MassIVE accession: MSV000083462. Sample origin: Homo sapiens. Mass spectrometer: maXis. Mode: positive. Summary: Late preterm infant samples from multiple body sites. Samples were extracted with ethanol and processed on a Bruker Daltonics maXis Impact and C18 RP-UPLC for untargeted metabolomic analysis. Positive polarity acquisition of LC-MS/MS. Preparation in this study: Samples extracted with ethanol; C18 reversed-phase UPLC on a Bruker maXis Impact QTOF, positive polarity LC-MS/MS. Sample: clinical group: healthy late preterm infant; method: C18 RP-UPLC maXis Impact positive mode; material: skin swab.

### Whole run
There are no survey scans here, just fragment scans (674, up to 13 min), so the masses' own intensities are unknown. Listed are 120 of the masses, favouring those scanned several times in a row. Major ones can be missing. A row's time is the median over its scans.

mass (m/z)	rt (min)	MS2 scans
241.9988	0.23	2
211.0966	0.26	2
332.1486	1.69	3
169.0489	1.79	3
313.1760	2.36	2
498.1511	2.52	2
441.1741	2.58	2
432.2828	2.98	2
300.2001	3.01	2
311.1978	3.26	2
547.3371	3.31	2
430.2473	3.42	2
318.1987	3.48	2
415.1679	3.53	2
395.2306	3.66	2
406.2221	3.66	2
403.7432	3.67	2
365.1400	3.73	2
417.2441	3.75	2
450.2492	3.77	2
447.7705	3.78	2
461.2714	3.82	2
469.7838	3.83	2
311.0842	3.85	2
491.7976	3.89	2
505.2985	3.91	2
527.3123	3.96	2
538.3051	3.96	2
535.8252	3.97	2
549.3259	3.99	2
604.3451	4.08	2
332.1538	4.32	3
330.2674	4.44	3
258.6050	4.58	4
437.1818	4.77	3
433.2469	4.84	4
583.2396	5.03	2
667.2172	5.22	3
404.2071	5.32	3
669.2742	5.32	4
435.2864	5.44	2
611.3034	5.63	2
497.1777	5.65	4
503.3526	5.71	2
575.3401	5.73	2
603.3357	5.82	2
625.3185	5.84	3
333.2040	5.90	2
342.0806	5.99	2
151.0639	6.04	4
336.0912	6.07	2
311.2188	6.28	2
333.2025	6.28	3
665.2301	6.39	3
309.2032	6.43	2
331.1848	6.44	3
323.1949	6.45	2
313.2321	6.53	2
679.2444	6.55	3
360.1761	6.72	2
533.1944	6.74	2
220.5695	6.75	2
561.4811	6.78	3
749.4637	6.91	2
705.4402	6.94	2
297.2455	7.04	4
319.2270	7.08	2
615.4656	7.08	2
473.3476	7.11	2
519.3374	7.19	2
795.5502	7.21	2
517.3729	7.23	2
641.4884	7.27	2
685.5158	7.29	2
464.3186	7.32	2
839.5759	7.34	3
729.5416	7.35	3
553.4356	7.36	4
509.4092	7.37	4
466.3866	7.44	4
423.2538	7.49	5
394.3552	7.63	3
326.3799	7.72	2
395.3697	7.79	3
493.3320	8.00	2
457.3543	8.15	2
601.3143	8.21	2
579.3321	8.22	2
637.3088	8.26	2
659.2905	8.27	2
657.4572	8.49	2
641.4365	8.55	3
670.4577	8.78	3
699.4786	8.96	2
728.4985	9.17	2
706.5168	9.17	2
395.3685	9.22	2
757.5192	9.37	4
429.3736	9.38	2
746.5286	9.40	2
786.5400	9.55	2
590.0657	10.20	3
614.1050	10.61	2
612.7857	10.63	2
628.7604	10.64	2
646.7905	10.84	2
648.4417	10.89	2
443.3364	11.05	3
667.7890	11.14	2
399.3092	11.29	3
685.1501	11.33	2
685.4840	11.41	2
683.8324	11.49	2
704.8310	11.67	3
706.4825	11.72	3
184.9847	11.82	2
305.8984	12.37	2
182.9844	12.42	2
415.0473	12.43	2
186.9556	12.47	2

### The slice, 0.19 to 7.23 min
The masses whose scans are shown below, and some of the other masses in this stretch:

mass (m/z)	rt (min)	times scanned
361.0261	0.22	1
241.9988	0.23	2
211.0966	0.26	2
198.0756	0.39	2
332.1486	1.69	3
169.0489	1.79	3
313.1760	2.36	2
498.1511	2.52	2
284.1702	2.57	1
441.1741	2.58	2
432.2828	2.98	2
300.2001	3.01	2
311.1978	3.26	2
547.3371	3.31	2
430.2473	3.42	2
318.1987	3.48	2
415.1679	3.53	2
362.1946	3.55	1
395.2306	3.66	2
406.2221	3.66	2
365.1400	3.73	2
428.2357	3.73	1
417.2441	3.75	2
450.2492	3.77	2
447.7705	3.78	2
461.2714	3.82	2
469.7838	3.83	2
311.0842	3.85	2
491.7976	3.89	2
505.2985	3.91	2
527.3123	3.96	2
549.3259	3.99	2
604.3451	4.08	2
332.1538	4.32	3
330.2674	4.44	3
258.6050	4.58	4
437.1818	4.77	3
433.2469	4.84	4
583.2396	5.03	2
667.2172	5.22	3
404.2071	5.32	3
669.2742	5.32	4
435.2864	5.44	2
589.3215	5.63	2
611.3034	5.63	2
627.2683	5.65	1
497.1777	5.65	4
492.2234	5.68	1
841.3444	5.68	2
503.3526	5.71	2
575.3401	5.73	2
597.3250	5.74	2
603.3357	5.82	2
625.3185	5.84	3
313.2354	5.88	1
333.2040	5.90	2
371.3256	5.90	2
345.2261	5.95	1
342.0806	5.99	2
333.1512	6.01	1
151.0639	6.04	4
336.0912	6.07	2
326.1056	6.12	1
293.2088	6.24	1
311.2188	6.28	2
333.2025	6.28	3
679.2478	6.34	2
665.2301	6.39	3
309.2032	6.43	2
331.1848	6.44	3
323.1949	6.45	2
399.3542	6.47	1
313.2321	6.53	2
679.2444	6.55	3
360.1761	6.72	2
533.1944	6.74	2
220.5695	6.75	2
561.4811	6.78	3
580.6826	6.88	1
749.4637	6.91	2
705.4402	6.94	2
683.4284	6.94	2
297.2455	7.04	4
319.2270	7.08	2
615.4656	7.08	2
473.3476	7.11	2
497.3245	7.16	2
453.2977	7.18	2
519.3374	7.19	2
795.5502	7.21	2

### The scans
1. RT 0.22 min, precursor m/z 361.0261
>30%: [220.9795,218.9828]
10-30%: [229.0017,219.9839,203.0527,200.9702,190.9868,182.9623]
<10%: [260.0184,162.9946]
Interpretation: Likely inorganic or metal-containing ion.

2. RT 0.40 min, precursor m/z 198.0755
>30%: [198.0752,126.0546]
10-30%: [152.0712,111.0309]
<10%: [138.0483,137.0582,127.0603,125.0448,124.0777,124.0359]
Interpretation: Best ion formula, uncertain: C9H12NO4+.
Fragment ions:
  m/z 198.0752 C9H12NO4+ (precursor)
  m/z 152.0712 C8H10NO2+ loss of CH2O2
  m/z 137.0582 C8H9O2+ loss of CH3NO2
  m/z 126.0546 C6H8NO2+ loss of C3H4O2
  m/z 124.0777 C7H10NO+ loss of C2H2O3

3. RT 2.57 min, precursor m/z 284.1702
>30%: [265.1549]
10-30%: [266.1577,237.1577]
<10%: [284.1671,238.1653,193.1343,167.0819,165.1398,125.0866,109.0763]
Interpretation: Tentative formulas, best first: C11H26NO7+, score 0.53. Top candidate: [M+H]+ of C11H25NO7. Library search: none.

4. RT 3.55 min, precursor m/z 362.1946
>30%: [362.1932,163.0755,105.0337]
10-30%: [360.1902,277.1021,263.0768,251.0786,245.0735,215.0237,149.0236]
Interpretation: Best ion formula, uncertain: C20H28NO5+. Another ion of the same compound would help confirm this.
Fragment ions:
  m/z 163.0755 C10H11O2+ loss of C10H17NO3
  m/z 149.0236 C8H5O3+
  m/z 105.0337 C7H5O+

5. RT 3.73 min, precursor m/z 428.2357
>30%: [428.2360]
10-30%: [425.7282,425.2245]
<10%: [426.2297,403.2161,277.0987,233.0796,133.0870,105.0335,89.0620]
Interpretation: Best ion formula, uncertain: C23H35NNaO5+. Another ion of the same compound would help confirm this.

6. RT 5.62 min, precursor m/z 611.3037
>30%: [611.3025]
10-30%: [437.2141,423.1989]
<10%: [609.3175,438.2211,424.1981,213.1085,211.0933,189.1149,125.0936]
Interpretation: Best ion formula, uncertain: C29H48NaO12+.
Fragment ions:
  m/z 611.3025 C29H48NaO12+ (precursor)
  m/z 213.1085 C9H18NaO4+
  m/z 211.0933 C9H16NaO4+
  m/z 125.0936 C6H14NaO+

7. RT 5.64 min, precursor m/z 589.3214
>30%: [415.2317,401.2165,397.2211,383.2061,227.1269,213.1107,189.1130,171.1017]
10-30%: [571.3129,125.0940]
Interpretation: Best ion formula, uncertain: C29H49O12+.
Fragment ions:
  m/z 571.3129 C29H47O11+ loss of H2O
  m/z 415.2317 C21H35O8+ loss of C8H14O4
  m/z 401.2165 C20H33O8+ loss of C9H16O4
  m/z 397.2211 C21H33O7+ loss of C8H16O5
  m/z 383.2061 C20H31O7+
  m/z 227.1269 C12H19O4+
  m/z 213.1107 C11H17O4+
  m/z 189.1130 C9H17O4+
  m/z 171.1017 C9H15O3+

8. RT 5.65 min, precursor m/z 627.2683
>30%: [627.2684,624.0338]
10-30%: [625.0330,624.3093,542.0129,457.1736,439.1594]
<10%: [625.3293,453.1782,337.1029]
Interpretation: Best ion formula, uncertain: C36H39N2O8+. Another ion of the same compound would help confirm this. Some main peaks are unassigned, so the spectrum may be mixed.

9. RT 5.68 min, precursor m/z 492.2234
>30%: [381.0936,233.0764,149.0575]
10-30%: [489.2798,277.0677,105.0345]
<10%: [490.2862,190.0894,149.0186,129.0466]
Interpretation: Ion formula C25H34NO9+; adduct and structure open. Another ion of the same compound would help confirm this. Some main peaks are unassigned, so the spectrum may be mixed.

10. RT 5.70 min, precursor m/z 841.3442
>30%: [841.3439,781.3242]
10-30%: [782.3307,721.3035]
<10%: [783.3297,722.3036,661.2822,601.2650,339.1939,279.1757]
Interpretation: Precursor loses C2H4O2 to 781.3242, C6H12O6 to 661.2822. Formula: undetermined. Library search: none.

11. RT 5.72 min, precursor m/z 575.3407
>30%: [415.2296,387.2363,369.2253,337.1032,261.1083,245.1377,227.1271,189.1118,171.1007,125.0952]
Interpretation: Ion formula C29H51O11+; adduct and structure open. Likely class: Glycerolipids.
Fragment ions:
  m/z 415.2296 C21H35O8+ loss of C8H16O3
  m/z 387.2363 C20H35O7+ loss of C9H16O4
  m/z 369.2253 C20H33O6+
  m/z 245.1377 C12H21O5+
  m/z 227.1271 C12H19O4+
  m/z 189.1118 C9H17O4+
  m/z 171.1007 C9H15O3+
  m/z 125.0952 C8H13O+

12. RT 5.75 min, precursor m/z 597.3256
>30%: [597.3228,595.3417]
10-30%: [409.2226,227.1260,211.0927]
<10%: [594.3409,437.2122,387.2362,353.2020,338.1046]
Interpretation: Ion formula C29H50NaO11+; adduct and structure open. A better scan would help confirm this.

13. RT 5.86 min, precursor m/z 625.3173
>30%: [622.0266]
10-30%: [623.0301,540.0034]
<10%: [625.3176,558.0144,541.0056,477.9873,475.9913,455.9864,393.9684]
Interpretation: Best ion formula, uncertain: C30H50NaO12+. A better scan would help confirm this. Some main peaks are unassigned, so the spectrum may be mixed.

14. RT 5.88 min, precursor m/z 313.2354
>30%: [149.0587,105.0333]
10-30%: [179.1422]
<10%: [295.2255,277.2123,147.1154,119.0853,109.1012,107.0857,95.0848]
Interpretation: Ion formula C18H33O4+; adduct and structure open. A better scan would help confirm this.
Fragment ions:
  m/z 295.2255 C18H31O3+ loss of H2O
  m/z 179.1422 C12H19O+ loss of C6H14O3
  m/z 149.0587 C9H9O2+
  m/z 147.1154 C11H15+
  m/z 119.0853 C9H11+
  m/z 109.1012 C8H13+
  m/z 107.0857 C8H11+
  m/z 105.0333 C7H5O+
  m/z 95.0848 C7H11+

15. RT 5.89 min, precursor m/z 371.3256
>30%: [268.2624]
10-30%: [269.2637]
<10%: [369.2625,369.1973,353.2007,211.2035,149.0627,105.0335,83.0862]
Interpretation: Best ion formula, uncertain: C21H43N2O3+.
Fragment ions:
  m/z 268.2624 C17H34NO+ loss of C4H9NO2

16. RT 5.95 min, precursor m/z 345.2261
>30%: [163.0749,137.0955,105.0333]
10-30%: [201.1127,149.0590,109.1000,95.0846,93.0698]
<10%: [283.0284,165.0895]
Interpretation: Tentative formulas, best first: C18H33O6+, score 0.65; C16H34NaO6+, score 0.09. Top candidate: [M+H]+ of C18H32O6. Assuming C18H33O6+: assigned ions: 201.1127 C10H17O4+, 165.0895 C10H13O2+, 163.0749 C10H11O2+, 149.0590 C9H9O2+, 137.0955 C9H13O+, 109.1000 C8H13+, 105.0333 C7H5O+, 95.0846 C7H11+, 93.0698 C7H9+. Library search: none.

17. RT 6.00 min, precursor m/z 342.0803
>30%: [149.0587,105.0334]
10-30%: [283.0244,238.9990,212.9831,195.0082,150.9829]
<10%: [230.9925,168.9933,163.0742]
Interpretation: Likely calcium adduct ion: CaC17H19N2OCl+.

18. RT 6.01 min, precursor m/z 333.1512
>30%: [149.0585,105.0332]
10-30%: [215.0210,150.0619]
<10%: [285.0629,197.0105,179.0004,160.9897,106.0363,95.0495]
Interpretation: [M+NH4]+ of C18H18O5; best candidate, uncertain: Diethylene glycol dibenzoate, O=C(OCCOCCOC(=O)c1ccccc1)c1ccccc1. What was isolated is the M+1 isotope of that ion.

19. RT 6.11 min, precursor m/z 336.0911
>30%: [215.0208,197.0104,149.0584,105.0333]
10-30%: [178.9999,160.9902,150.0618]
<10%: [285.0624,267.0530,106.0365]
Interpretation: Likely calcium adduct ion: CaC11H22NO8+.

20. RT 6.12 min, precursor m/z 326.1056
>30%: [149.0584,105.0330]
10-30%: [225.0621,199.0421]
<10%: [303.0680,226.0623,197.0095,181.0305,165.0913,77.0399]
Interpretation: Tentative formulas, best first: C18H16NO5+, score 0.18. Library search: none.

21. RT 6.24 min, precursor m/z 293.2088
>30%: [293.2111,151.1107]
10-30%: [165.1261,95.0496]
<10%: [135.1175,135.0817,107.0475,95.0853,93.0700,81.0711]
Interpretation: Ion formula C18H29O3+; adduct and structure open. A better scan would help confirm this.
Fragment ions:
  m/z 293.2111 C18H29O3+ (precursor)
  m/z 165.1261 C11H17O+ loss of C7H12O2
  m/z 151.1107 C10H15O+ loss of C8H14O2
  m/z 135.1175 C10H15+ loss of C8H14O3
  m/z 135.0817 C9H11O+ loss of C9H18O2
  m/z 107.0475 C7H7O+ loss of C11H22O2
  m/z 95.0853 C7H11+ loss of C11H18O3
  m/z 95.0496 C6H7O+ loss of C12H22O2
  m/z 93.0700 C7H9+
  m/z 81.0711 C6H9+

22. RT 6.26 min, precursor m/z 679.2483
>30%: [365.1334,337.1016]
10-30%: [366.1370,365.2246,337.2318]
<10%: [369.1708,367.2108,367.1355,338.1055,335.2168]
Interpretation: C38H40NaO10+; most likely C19H20O5 as [2M+Na]+. No structure assigned. Another ion of the same compound would help confirm this.

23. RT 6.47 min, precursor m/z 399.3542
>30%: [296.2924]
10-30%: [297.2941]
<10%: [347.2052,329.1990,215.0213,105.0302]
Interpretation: [M+H]+ of C23H46N2O3; a weak lead is pendecamaine, CCCCCCCCCCCCCCCC(=O)NCCC[N+](C)(C)CC(=O)[O-] or something close to it. A better scan would help confirm this.
Fragment ions:
  m/z 296.2924 C19H38NO+ loss of C4H9NO2
  m/z 105.0302 C2H5N2O3+

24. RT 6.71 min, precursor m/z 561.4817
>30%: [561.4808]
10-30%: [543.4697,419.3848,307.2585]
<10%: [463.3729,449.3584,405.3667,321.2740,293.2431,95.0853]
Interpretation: Precursor loses H2O to 543.4697. Formula: undetermined. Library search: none.

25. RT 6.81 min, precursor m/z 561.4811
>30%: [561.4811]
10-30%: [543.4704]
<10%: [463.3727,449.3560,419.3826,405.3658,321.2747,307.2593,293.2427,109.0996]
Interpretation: Precursor loses H2O to 543.4704. Tentative formulas, best first: C31H65N2O6+, score 0.34. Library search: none.

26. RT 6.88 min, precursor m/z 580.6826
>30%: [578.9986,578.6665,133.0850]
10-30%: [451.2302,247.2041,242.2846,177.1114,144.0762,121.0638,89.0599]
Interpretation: By mass alone: 89.0599 C4H9O2+. Often a marker: 89.0599 (polyethylene glycol unit); isomers are possible. Formula: undetermined. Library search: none.

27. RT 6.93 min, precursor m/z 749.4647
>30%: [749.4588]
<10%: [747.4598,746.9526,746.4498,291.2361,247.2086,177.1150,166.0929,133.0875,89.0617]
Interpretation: Formula: undetermined. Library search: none.

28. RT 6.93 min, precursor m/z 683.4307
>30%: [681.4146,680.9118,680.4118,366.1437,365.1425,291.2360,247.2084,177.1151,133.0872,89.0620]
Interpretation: Best ion formula, uncertain: C35H64NaO11+. A better scan would help confirm this.
Fragment ions:
  m/z 247.2084 C17H27O+
  m/z 133.0872 C6H13O3+
Possible structures for C35H64O11 [M+Na]+ (probability):
  CCCCCCCCCc1ccc(OCCOCCOCCOCCOCCOCCOCCOCCOCCOCCO)cc1 (0.36)
  something else (0.64)

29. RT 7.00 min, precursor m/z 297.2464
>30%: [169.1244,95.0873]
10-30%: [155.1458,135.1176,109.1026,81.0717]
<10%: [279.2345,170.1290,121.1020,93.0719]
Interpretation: Ion formula C18H33O3+; adduct and structure open. A better scan would help confirm this.
Fragment ions:
  m/z 279.2345 C18H31O2+ loss of H2O
  m/z 169.1244 C10H17O2+ loss of C8H16O
  m/z 135.1176 C10H15+ loss of C8H18O3
  m/z 121.1020 C9H13+ loss of C9H20O3
  m/z 109.1026 C8H13+ loss of C10H20O3
  m/z 95.0873 C7H11+
  m/z 93.0719 C7H9+
  m/z 81.0717 C6H9+

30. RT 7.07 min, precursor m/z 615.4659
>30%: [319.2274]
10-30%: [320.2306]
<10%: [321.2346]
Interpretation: Best ion formula, uncertain: C36H64NaO6+. A better scan would help confirm this.

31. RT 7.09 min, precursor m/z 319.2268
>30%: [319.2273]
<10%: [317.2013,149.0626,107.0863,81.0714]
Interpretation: Best ion formula, uncertain: C20H31O3+. A better scan would help confirm this.

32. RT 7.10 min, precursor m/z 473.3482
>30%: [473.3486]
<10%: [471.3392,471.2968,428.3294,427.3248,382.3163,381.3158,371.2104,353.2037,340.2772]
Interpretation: Best ion formula, uncertain: C26H49O7+. A better scan would help confirm this.

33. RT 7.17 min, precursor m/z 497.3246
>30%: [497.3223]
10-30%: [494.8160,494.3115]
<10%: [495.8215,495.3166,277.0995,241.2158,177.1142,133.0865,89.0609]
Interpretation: By mass alone: 89.0609 C4H9O2+. Often a marker: 89.0609 (polyethylene glycol unit); isomers are possible. Formula: undetermined. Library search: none.

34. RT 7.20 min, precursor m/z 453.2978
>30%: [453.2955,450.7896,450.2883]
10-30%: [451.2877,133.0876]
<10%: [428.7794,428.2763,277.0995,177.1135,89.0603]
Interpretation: Best ion formula, uncertain: C27H42NaO4+. Another ion of the same compound would help confirm this.

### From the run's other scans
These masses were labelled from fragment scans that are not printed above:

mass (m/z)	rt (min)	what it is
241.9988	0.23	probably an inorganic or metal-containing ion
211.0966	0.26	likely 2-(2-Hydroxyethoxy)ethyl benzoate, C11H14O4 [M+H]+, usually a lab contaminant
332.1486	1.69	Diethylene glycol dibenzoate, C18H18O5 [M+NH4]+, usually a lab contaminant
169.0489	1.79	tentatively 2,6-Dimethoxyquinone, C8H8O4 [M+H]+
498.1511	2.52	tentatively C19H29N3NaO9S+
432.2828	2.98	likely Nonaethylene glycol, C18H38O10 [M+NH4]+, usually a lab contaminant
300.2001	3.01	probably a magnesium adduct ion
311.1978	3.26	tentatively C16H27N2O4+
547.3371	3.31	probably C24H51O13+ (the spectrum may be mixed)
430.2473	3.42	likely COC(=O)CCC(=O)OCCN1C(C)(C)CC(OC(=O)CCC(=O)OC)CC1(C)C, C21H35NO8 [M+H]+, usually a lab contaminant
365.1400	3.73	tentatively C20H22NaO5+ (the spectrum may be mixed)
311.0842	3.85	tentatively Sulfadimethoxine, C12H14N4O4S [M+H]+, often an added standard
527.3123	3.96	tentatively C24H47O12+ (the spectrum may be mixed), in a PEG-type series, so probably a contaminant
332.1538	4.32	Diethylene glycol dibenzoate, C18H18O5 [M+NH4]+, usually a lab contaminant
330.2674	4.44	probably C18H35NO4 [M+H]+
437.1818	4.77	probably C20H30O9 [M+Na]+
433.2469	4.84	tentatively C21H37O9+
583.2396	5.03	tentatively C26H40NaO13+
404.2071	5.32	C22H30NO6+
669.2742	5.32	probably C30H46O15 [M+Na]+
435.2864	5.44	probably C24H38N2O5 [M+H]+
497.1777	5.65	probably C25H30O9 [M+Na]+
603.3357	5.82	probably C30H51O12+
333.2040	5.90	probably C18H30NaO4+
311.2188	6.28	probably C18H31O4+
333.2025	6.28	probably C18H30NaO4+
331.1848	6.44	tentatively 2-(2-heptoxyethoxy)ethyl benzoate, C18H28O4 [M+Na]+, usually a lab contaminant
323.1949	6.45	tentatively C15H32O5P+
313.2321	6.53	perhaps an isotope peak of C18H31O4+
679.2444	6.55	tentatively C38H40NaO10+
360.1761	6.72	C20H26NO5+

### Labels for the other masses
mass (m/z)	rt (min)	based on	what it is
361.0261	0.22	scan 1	probably an inorganic or metal-containing ion
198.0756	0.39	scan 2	tentatively C9H12NO4+
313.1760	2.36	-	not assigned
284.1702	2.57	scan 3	not assigned
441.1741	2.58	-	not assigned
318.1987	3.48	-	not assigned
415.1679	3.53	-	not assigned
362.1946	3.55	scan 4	tentatively C20H28NO5+, in a PEG-type series, so probably a contaminant
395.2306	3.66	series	probably a PEG-type polymer or detergent, in a series 44.026 Da apart in neutral mass
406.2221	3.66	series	probably a PEG-type polymer or detergent, in a series 44.026 Da apart in neutral mass
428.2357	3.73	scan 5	tentatively C23H35NNaO5+, in a PEG-type series, so probably a contaminant
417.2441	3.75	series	probably a PEG-type polymer or detergent, in a series 44.026 Da apart in neutral mass
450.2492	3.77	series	probably a PEG-type polymer or detergent, in a series 44.026 Da apart in neutral mass
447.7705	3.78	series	probably a PEG-type polymer or detergent, in a series 44.026 Da apart in neutral mass
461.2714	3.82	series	probably a PEG-type polymer or detergent, in a series 44.026 Da apart in neutral mass
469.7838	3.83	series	probably a PEG-type polymer or detergent, in a series 44.026 Da apart in neutral mass
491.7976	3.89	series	probably a PEG-type polymer or detergent, in a series 44.026 Da apart in neutral mass
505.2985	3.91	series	probably a PEG-type polymer or detergent, in a series 44.026 Da apart in neutral mass
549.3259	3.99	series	probably a PEG-type polymer or detergent, in a series 44.026 Da apart in neutral mass
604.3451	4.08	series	probably a PEG-type polymer or detergent, in a series 44.026 Da apart in neutral mass
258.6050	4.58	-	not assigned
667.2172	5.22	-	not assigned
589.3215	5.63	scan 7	tentatively C29H49O12+
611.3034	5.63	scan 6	tentatively C29H48NaO12+
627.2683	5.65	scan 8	tentatively C36H39N2O8+ (the spectrum may be mixed)
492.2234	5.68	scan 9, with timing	probably [M+NH4]+ of the molecule that gives 497.1777 (C25H30O9)
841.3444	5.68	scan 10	not assigned
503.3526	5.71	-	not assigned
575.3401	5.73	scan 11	C29H51O11+
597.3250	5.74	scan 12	probably C29H50NaO11+
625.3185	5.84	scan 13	tentatively C30H50NaO12+ (the spectrum may be mixed)
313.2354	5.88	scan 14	probably C18H33O4+
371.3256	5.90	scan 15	tentatively C21H43N2O3+
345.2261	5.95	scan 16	not assigned
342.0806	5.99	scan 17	probably a calcium adduct ion
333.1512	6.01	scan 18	perhaps an isotope peak of C18H22NO5+
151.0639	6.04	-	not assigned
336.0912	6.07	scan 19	probably a calcium adduct ion
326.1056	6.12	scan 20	not assigned
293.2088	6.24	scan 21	probably C18H29O3+
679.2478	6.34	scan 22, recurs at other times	probably C19H20O5 [2M+Na]+ (perhaps background, or a peak's tail)
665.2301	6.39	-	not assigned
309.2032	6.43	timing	probably [M+H]+ of the molecule that gives 331.1848 (tentatively 2-(2-heptoxyethoxy)ethyl benzoate), usually a lab contaminant
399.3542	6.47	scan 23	tentatively pendecamaine or an isomer, C23H46N2O3 [M+H]+, usually a lab contaminant
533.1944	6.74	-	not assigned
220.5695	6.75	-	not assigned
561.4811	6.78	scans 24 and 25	not assigned
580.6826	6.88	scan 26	not assigned
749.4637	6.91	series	probably a PEG-type polymer or detergent, in a series 44.026 Da apart in neutral mass
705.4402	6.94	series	probably a PEG-type polymer or detergent, in a series 44.026 Da apart in neutral mass
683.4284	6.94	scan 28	tentatively C35H64NaO11+, in a PEG-type series, so probably a contaminant
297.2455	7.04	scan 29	probably C18H33O3+
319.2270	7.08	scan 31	tentatively C20H31O3+
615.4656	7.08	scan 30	tentatively C36H64NaO6+
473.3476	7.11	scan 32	tentatively C26H49O7+
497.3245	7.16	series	probably a PEG-type polymer or detergent, in a series 44.026 Da apart in neutral mass
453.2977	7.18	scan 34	tentatively C27H42NaO4+, in a PEG-type series, so probably a contaminant
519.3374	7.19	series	probably a PEG-type polymer or detergent, in a series 44.026 Da apart in neutral mass
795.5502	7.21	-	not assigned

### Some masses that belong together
- At 5.65 min, 2 masses probably come from one molecule, C25H30O9: 497.1777 [M+Na]+ and 492.2234 [M+NH4]+.
- At 6.44 min, 2 masses probably come from one molecule, tentatively 2-(2-heptoxyethoxy)ethyl benzoate (C18H28O4), usually a lab contaminant: 331.1848 [M+Na]+ and 309.2032 [M+H]+.